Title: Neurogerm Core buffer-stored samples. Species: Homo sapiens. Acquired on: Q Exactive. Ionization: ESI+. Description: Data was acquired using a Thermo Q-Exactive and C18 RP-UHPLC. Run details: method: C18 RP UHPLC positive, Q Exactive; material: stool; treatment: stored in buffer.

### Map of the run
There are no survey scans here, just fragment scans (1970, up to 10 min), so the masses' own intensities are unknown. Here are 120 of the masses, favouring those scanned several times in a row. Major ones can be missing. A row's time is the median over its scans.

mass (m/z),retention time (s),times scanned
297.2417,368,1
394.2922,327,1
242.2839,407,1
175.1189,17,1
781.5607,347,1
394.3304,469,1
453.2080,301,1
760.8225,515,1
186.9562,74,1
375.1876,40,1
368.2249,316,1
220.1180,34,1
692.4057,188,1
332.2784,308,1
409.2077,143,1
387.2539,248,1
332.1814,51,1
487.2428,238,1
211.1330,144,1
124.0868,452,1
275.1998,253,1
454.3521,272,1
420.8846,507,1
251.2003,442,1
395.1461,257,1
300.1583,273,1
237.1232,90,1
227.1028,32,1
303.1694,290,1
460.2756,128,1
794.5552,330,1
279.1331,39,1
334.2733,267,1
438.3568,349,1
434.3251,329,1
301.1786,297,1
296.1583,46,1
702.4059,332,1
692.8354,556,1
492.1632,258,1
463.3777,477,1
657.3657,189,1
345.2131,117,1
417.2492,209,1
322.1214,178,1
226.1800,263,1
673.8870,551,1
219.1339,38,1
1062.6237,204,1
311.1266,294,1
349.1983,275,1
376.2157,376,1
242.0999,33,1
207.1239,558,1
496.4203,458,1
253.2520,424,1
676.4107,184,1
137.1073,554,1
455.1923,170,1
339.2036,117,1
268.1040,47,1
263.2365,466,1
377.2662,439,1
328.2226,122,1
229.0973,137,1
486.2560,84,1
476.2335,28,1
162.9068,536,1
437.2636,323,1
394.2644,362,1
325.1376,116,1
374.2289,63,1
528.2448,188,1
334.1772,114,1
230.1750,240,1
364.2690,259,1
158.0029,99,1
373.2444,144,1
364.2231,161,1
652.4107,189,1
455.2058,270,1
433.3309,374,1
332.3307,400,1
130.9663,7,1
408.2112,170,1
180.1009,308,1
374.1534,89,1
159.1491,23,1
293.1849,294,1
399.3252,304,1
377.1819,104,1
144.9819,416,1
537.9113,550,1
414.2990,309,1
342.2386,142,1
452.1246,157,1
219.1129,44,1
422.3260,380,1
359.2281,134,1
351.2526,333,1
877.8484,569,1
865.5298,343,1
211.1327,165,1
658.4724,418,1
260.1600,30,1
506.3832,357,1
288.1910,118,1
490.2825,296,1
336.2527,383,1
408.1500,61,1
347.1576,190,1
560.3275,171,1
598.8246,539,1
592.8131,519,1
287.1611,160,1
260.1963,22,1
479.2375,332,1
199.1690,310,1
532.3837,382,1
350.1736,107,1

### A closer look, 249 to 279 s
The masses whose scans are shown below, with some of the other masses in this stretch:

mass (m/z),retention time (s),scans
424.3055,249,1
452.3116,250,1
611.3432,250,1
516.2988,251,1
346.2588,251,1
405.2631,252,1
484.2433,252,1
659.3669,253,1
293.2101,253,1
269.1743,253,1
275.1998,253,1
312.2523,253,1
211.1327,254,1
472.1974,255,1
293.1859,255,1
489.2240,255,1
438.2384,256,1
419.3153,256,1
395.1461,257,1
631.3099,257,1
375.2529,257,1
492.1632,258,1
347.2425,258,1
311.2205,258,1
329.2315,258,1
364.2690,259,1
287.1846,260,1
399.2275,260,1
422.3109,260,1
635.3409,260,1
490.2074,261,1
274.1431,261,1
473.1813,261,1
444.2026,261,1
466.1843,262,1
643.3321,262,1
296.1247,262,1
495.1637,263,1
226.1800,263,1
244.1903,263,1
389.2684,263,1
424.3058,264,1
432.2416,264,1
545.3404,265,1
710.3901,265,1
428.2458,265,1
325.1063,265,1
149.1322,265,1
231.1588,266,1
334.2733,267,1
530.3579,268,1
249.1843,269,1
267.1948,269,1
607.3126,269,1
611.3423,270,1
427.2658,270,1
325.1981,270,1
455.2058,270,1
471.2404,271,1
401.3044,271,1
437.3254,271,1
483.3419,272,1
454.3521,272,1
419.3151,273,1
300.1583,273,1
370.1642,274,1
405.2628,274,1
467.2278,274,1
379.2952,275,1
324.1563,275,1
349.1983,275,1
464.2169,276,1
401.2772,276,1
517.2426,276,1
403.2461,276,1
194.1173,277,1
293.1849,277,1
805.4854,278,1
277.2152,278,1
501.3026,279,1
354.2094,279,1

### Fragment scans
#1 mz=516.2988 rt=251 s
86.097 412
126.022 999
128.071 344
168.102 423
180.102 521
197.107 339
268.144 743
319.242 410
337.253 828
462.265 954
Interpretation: By mass alone: 128.071 C6H10NO2+, 86.097 C5H12N+.

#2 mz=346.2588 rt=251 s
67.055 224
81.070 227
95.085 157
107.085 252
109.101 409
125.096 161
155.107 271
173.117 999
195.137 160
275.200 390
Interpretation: Likely formula C18H32O5 ([M+NH4]+, ion C18H36NO5+). Likely class: Fatty Acyls.
Peak formulas, by exact mass: 67.055 C5H7+; 81.070 C6H9+; 95.085 C7H11+; 107.085 C8H11+; 109.101 C8H13+; 125.096 C8H13O+; 155.107 C9H15O2+; 173.117 C9H17O3+; 275.200 C18H27O2+

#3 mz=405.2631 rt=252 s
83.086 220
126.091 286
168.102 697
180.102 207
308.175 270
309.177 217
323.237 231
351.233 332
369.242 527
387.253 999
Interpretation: Composition C24H37O5+; not identified further. Likely class: Steroids and steroid derivatives.
Peak formulas, by exact mass: 83.086 C6H11+; 323.237 C23H31O+; 351.233 C24H31O2+; 369.242 C24H33O3+; 387.253 C24H35O4+
Ranked candidates for C24H36O5 [M+H]+: 2beta,3beta-Dihydroxy-6-oxo-5alpha-chol-7-en-24-oic acid, CC(CCC(=O)O)C1CCC2C3=CC(=O)C4CC(O)C(O)CC4(C)C3CCC21C (0.10); 3alpha,11-Dihydroxy-12-oxo-5beta-chol-9(11)-en-24-oic Acid, CC(CCC(=O)O)C1CCC2C3CCC4CC(O)CCC4(C)C3=C(O)C(=O)C12C (0.05); 3alpha-Hydroxy-1,7-dioxo-5beta-cholan-24-oic Acid, CC(CCC(=O)O)C1CCC2C3C(=O)CC4CC(O)CC(=O)C4(C)C3CCC12C (0.04); 7beta-hydroxy-3,12-dioxo-5beta-cholan-24-oate, CC(CCC(=O)O)C1CCC2C3C(O)CC4CC(=O)CCC4(C)C3CC(=O)C12C (0.04); CC(CCC(=O)O)C1CCC2C3C(=CC(=O)C12C)C1(C)CCC(O)CC1CC3O (0.03); other (0.74)

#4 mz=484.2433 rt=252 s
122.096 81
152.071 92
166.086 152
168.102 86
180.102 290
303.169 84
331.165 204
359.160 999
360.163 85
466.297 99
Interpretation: Composition C26H34N3O6+; not identified further. Likely class: Tetrapyrroles and derivatives. May be an in-source fragment.
Peak formulas, by exact mass: 122.096 C8H12N+; 152.071 C8H10NO2+; 166.086 C9H12NO2+; 168.102 C9H14NO2+; 180.102 C10H14NO2+; 303.169 C17H23N2O3+; 331.165 C18H23N2O4+; 359.160 C19H23N2O5+

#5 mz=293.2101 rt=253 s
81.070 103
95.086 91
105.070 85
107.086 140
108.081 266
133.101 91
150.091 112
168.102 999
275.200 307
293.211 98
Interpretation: Composition C18H29O3+; not identified further. Some main peaks are unassigned, so the spectrum may be mixed.

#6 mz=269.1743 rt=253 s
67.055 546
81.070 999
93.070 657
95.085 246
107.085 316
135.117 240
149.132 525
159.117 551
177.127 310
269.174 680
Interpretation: Composition C15H25O4+; not identified further.
Peak formulas, by exact mass: 67.055 C5H7+; 81.070 C6H9+; 93.070 C7H9+; 95.085 C7H11+; 107.085 C8H11+; 135.117 C10H15+; 149.132 C11H17+; 159.117 C12H15+; 177.127 C12H17O+; 269.174 precursor

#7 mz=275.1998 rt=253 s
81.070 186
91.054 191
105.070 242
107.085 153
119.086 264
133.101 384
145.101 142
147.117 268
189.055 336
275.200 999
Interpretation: By mass alone: 147.117 C11H15+, 145.101 C11H13+, 133.101 C10H13+, 119.086 C9H11+, 107.085 C8H11+, 105.070 C8H9+, 91.054 C7H7+, 81.070 C6H9+.

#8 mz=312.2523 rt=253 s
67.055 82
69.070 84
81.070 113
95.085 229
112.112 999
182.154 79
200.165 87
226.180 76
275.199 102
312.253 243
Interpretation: Composition C18H34NO3+; not identified further.
Peak formulas, by exact mass: 67.055 C5H7+; 69.070 C5H9+; 81.070 C6H9+; 95.085 C7H11+; 112.112 C7H14N+; 182.154 C11H20NO+; 200.165 C11H22NO2+; 226.180 C13H24NO2+; 312.253 precursor

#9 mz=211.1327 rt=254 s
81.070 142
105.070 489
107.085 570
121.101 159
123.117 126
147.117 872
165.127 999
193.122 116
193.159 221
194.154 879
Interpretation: Likely formula C12H18O3 ([M+H]+, ion C12H19O3+).
Peak formulas, by exact mass: 81.070 C6H9+; 105.070 C8H9+; 107.085 C8H11+; 121.101 C9H13+; 123.117 C9H15+; 147.117 C11H15+; 165.127 C11H17O+; 193.122 C12H17O2+

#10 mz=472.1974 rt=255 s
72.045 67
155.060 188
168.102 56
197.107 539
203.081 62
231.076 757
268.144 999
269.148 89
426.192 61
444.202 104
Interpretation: Losses from the precursor: CO to 444.202. By mass alone: 72.045 C3H6NO+.

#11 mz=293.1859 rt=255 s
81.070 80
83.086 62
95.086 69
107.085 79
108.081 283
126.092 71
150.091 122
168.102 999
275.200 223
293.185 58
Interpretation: Composition C16H25N2O3+; not identified further. A better scan would help confirm this.
Peak formulas, by exact mass: 81.070 C6H9+; 83.086 C6H11+; 95.086 C7H11+; 107.085 C8H11+; 108.081 C7H10N+; 126.092 C7H12NO+; 150.091 C9H12NO+; 168.102 C9H14NO2+; 293.185 precursor

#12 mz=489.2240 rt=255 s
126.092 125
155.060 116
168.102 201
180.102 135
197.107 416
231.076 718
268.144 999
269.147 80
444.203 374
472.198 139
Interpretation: Losses from the precursor: NH3 to 472.198, CH3NO to 444.203. By mass alone: 126.092 C7H12NO+.

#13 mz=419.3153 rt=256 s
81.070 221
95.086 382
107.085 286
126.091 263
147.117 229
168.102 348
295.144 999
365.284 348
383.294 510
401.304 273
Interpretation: Losses from the precursor: H2O to 401.304, 2 H2O to 383.294, 3 H2O to 365.284. By mass alone: 147.117 C11H15+, 107.085 C8H11+, 95.086 C7H11+, 81.070 C6H9+.

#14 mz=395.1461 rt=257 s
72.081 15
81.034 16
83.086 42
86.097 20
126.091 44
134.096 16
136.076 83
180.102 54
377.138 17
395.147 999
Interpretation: By mass alone: 136.076 C8H10NO+, 134.096 C9H12N+, 126.091 C7H12NO+, 86.097 C5H12N+, 83.086 C6H11+, 81.034 C5H5O+, 72.081 C4H10N+. Tentative formulas, best first: C18H23N2O8+, score 0.11.

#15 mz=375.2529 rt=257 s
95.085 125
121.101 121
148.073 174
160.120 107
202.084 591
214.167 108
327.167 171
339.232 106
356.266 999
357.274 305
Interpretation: Tentative composition C23H35O4+. Some main peaks are unassigned, so the spectrum may be mixed.

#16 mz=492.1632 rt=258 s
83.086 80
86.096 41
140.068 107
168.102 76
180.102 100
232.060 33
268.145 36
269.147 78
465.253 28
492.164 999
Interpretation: By mass alone: 86.096 C5H12N+, 83.086 C6H11+.

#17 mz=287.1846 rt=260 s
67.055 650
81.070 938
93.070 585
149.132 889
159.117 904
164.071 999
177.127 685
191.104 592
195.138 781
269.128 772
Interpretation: By mass alone: 159.117 C12H15+, 149.132 C11H17+, 93.070 C7H9+, 81.070 C6H9+, 67.055 C5H7+.

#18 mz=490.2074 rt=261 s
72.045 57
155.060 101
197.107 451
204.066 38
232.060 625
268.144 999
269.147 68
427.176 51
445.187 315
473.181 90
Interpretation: Tentative composition C26H28N5O5+.
Peak formulas, by exact mass: 72.045 C3H6NO+; 155.060 C10H7N2+; 197.107 C13H13N2+; 232.060 C12H10NO4+; 268.144 C16H18N3O+; 427.176 C25H23N4O3+; 445.187 C25H25N4O4+; 473.181 C26H25N4O5+

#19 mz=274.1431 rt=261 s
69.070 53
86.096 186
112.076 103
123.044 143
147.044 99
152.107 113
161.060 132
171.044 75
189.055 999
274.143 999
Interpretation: Tentatively O=C(C=CC=Cc1ccc(O)c(O)c1)N1CCCCC1 (C16H19NO3, [M+H]+). Likely class: Piperidines.
Peak formulas, by exact mass: 69.070 C5H9+; 86.096 C5H12N+; 112.076 C6H10NO+; 123.044 C7H7O2+; 147.044 C9H7O2+; 152.107 C9H14NO+; 161.060 C10H9O2+; 171.044 C11H7O2+; 189.055 C11H9O3+; 274.143 precursor
Ranked candidates for C16H19NO3 [M+H]+: O=C(C=CC=Cc1ccc(O)c(O)c1)N1CCCCC1 (0.66); other (0.34)

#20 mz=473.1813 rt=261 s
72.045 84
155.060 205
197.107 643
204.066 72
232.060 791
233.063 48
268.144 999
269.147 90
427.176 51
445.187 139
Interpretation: Tentative composition C26H25N4O5+. Another ion of the same compound would help confirm this.
Peak formulas, by exact mass: 72.045 C3H6NO+; 155.060 C10H7N2+; 197.107 C13H13N2+; 204.066 C11H10NO3+; 232.060 C12H10NO4+; 268.144 C16H18N3O+; 427.176 C25H23N4O3+; 445.187 C25H25N4O4+

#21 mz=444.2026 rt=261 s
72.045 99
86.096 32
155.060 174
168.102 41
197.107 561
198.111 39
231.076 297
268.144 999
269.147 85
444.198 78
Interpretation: By mass alone: 72.045 C3H6NO+.

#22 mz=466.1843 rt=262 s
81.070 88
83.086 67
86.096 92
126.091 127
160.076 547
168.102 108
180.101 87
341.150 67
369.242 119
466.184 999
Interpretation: By mass alone: 126.091 C7H12NO+, 86.096 C5H12N+, 83.086 C6H11+, 81.070 C6H9+.

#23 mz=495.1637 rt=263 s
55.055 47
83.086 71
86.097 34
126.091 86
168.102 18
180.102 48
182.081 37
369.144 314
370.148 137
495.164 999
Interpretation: Tentative composition C26H24N4NaO5+. Another ion of the same compound would help confirm this.
Peak formulas, by exact mass: 55.055 C4H7+; 83.086 C6H11+; 86.097 C5H12N+; 126.091 C7H12NO+; 168.102 C9H14NO2+; 180.102 C10H14NO2+; 182.081 C9H12NO3+; 495.164 precursor

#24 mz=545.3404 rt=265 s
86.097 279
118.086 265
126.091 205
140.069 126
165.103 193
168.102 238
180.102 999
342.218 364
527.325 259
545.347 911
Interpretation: By mass alone: 126.091 C7H12NO+, 118.086 C5H12NO2+, 86.097 C5H12N+.

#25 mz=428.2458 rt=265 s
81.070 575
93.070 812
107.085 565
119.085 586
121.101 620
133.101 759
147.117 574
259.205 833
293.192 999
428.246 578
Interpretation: Tentative formulas, best first: C22H38NO5S+, score 0.87. Assuming C22H38NO5S+: peaks explained: 293.192 C18H29OS+, 259.205 C18H27O+, 147.117 C11H15+, 133.101 C10H13+, 121.101 C9H13+, 119.085 C9H11+, 107.085 C8H11+, 93.070 C7H9+, 81.070 C6H9+.

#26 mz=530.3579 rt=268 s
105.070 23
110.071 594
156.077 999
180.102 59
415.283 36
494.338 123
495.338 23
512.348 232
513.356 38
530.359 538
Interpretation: [M+H]+ of C30H47N3O5; probably His-CDCA, CC(CCC(=O)NC(Cc1cnc[nH]1)C(=O)O)C1CCC2C3C(O)CC4CC(O)CCC4(C)C3CCC12C or a near isomer. Likely class: Steroids and steroid derivatives.
Peak formulas, by exact mass: 110.071 C5H8N3+; 156.077 C6H10N3O2+; 180.102 C10H14NO2+; 494.338 C30H44N3O3+; 512.348 C30H46N3O4+; 530.359 precursor

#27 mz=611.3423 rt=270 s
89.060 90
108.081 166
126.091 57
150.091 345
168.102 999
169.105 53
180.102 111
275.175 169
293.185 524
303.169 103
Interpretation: Tentative composition C33H47N4O7+. Likely class: Tetrapyrroles and derivatives.
Peak formulas, by exact mass: 108.081 C7H10N+; 126.091 C7H12NO+; 150.091 C9H12NO+; 168.102 C9H14NO2+; 180.102 C10H14NO2+; 275.175 C16H23N2O2+; 293.185 C16H25N2O3+; 303.169 C17H23N2O3+

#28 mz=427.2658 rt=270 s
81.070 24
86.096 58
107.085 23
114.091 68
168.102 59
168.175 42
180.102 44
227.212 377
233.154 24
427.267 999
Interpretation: By mass alone: 168.175 C11H22N+, 107.085 C8H11+, 86.096 C5H12N+, 81.070 C6H9+.

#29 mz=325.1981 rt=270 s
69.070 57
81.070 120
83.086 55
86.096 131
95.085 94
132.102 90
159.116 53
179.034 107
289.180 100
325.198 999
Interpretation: By mass alone: 159.116 C12H15+, 95.085 C7H11+, 86.096 C5H12N+, 83.086 C6H11+, 81.070 C6H9+, 69.070 C5H9+.

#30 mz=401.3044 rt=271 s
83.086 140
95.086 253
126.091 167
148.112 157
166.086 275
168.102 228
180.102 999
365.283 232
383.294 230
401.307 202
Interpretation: Likely formula C26H40O3 ([M+H]+, ion C26H41O3+). Some main peaks are unassigned, so the spectrum may be mixed.

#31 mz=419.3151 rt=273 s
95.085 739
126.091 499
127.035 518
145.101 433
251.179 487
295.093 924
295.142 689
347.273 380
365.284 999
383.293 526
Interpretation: Tentative composition C26H43O4+.
Peak formulas, by exact mass: 95.085 C7H11+; 145.101 C11H13+; 347.273 C26H35+; 365.284 C26H37O+; 383.293 C26H39O2+

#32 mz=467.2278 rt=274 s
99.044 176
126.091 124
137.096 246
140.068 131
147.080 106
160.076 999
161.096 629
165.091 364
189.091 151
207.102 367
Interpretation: Tentative composition C24H35O9+.
Peak formulas, by exact mass: 99.044 C5H7O2+; 137.096 C9H13O+; 147.080 C10H11O+; 161.096 C11H13O+; 165.091 C10H13O2+; 189.091 C12H13O2+; 207.102 C12H15O3+

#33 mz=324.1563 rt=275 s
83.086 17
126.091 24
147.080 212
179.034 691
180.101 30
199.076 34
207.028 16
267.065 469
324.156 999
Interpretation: Likely formula C18H23NO3 ([M+Na]+, ion C18H23NNaO3+). Another ion of the same compound would help confirm this.
Peak formulas, by exact mass: 147.080 C10H11O+; 179.034 C10H6NNaO+•; 180.101 C10H14NO2+; 199.076 C13H11O2+; 324.156 precursor

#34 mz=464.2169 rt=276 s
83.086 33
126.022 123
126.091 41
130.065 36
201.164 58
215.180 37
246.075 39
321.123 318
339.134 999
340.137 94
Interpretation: Tentative composition C26H30N3O5+.
Peak formulas, by exact mass: 126.091 C7H12NO+; 201.164 C15H21+; 321.123 C19H17N2O3+; 339.134 C19H19N2O4+

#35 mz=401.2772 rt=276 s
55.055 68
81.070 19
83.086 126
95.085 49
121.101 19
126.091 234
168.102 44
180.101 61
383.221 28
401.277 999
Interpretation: Likely formula C22H38N2O3 ([M+Na]+, ion C22H38N2NaO3+). Another ion of the same compound would help confirm this.
Peak formulas, by exact mass: 55.055 C4H7+; 81.070 C6H9+; 83.086 C6H11+; 95.085 C7H11+; 121.101 C9H13+; 126.091 C7H12NO+; 168.102 C9H14NO2+; 180.101 C10H14NO2+; 401.277 precursor

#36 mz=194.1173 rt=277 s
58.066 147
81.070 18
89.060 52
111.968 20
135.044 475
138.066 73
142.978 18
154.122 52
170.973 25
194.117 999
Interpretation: Tentatively (4-carboxyphenyl)methyl-trimethylazanium, C[N+](C)(C)Cc1ccc(C(=O)O)cc1 (C11H16NO2, [M]+).
Peak formulas, by exact mass: 58.066 C3H8N+; 135.044 C8H7O2+; 194.117 precursor
Ranked candidates for C11H16NO2 [M]+: (4-carboxyphenyl)methyl-trimethylazanium, C[N+](C)(C)Cc1ccc(C(=O)O)cc1 (0.55); (3-carboxyphenyl)methyl-trimethylazanium, C[N+](C)(C)Cc1cccc(C(=O)O)c1 (0.06); other (0.39)

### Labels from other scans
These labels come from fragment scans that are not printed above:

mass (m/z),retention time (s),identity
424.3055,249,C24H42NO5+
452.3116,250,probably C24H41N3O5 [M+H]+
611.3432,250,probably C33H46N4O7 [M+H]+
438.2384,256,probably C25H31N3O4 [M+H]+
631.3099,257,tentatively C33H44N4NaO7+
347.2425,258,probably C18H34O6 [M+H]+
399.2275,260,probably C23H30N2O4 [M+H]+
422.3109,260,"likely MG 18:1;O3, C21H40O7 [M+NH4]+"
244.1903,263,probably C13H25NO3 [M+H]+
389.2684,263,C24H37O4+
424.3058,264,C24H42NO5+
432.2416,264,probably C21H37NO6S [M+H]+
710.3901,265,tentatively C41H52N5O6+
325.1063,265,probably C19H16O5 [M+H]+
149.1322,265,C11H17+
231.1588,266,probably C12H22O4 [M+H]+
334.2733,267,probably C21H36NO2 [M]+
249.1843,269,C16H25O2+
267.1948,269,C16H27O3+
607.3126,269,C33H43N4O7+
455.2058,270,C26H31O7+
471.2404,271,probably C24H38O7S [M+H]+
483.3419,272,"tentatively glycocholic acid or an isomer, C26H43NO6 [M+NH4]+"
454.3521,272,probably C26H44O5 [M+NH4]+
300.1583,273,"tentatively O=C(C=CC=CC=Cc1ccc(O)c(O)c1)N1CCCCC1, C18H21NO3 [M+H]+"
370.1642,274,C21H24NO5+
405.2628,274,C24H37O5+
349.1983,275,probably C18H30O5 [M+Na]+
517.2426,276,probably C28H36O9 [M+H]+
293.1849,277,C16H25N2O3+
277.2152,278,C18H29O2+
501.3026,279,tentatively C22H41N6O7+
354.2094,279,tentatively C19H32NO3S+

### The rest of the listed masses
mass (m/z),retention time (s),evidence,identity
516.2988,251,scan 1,unknown
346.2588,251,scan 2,probably C18H32O5 [M+NH4]+
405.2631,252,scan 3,C24H37O5+
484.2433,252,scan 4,C26H34N3O6+
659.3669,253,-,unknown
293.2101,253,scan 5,probably C18H29O3+ (the spectrum may be mixed)
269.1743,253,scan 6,C15H25O4+
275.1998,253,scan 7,unknown
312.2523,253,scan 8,C18H34NO3+
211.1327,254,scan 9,probably C12H18O3 [M+H]+
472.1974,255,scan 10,unknown
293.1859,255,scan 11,probably C16H25N2O3+
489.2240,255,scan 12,unknown
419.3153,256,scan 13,unknown
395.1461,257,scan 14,unknown
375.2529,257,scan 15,tentatively C23H35O4+ (the spectrum may be mixed)
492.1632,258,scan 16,unknown
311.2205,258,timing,probably [M+H-2H2O]+ of the molecule that gives 347.2425 (C18H34O6)
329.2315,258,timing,probably [M+H-H2O]+ of the molecule that gives 347.2425 (C18H34O6)
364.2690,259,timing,probably [M+NH4]+ of the molecule that gives 347.2425 (C18H34O6)
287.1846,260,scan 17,unknown
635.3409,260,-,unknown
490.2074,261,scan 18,tentatively C26H28N5O5+
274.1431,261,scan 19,"tentatively O=C(C=CC=Cc1ccc(O)c(O)c1)N1CCCCC1, C16H19NO3 [M+H]+"
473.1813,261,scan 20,tentatively C26H25N4O5+
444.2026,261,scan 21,unknown
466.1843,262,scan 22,unknown
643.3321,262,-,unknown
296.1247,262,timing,probably [M+Na]+ of the molecule that gives 274.1431 (tentatively O=C(C=CC=Cc1ccc(O)c(O)c1)N1CCCCC1)
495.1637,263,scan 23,tentatively C26H24N4NaO5+
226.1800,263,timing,probably [M+H-H2O]+ of the molecule that gives 244.1903 (C13H25NO3)
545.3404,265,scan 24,unknown
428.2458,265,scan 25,unknown
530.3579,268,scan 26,"likely His-CDCA or an isomer, C30H47N3O5 [M+H]+"
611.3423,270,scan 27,tentatively C33H47N4O7+
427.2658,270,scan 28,unknown
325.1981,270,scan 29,unknown
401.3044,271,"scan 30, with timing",probably [M+H-2H2O]+ of the molecule that gives 454.3521 (C26H44O5)
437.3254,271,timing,probably [M+H]+ of the molecule that gives 454.3521 (C26H44O5)
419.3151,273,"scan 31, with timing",probably [M+H-H2O]+ of the molecule that gives 454.3521 (C26H44O5)
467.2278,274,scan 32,tentatively C24H35O9+
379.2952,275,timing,probably [M+H]+ of the molecule that gives 401.2772 (C22H38N2O3)
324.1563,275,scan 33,probably C18H23NO3 [M+Na]+
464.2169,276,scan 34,tentatively C26H30N3O5+
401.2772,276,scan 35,probably C22H38N2O3 [M+Na]+
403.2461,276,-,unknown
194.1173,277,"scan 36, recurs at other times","tentatively (4-carboxyphenyl)methyl-trimethylazanium, C11H16NO2 [M]+, usually a lab contaminant (perhaps background, or a peak's tail)"
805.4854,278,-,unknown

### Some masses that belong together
- At 258 s, 4 masses probably come from one molecule, C18H34O6: 347.2425 [M+H]+, 364.2690 [M+NH4]+, 329.2315 [M+H-H2O]+ and 311.2205 [M+H-2H2O]+.
- At 261 s, 2 masses probably come from one molecule, tentatively O=C(C=CC=Cc1ccc(O)c(O)c1)N1CCCCC1 (C16H19NO3): 274.1431 [M+H]+ and 296.1247 [M+Na]+.
- At 263 s, 2 masses probably come from one molecule, C13H25NO3: 244.1903 [M+H]+ and 226.1800 [M+H-H2O]+.
- At 272 s, 4 masses probably come from one molecule, C26H44O5: 454.3521 [M+NH4]+, 437.3254 [M+H]+, 419.3151 [M+H-H2O]+ and 401.3044 [M+H-2H2O]+.
- At 276 s, 2 masses probably come from one molecule, C22H38N2O3: 401.2772 [M+Na]+ and 379.2952 [M+H]+.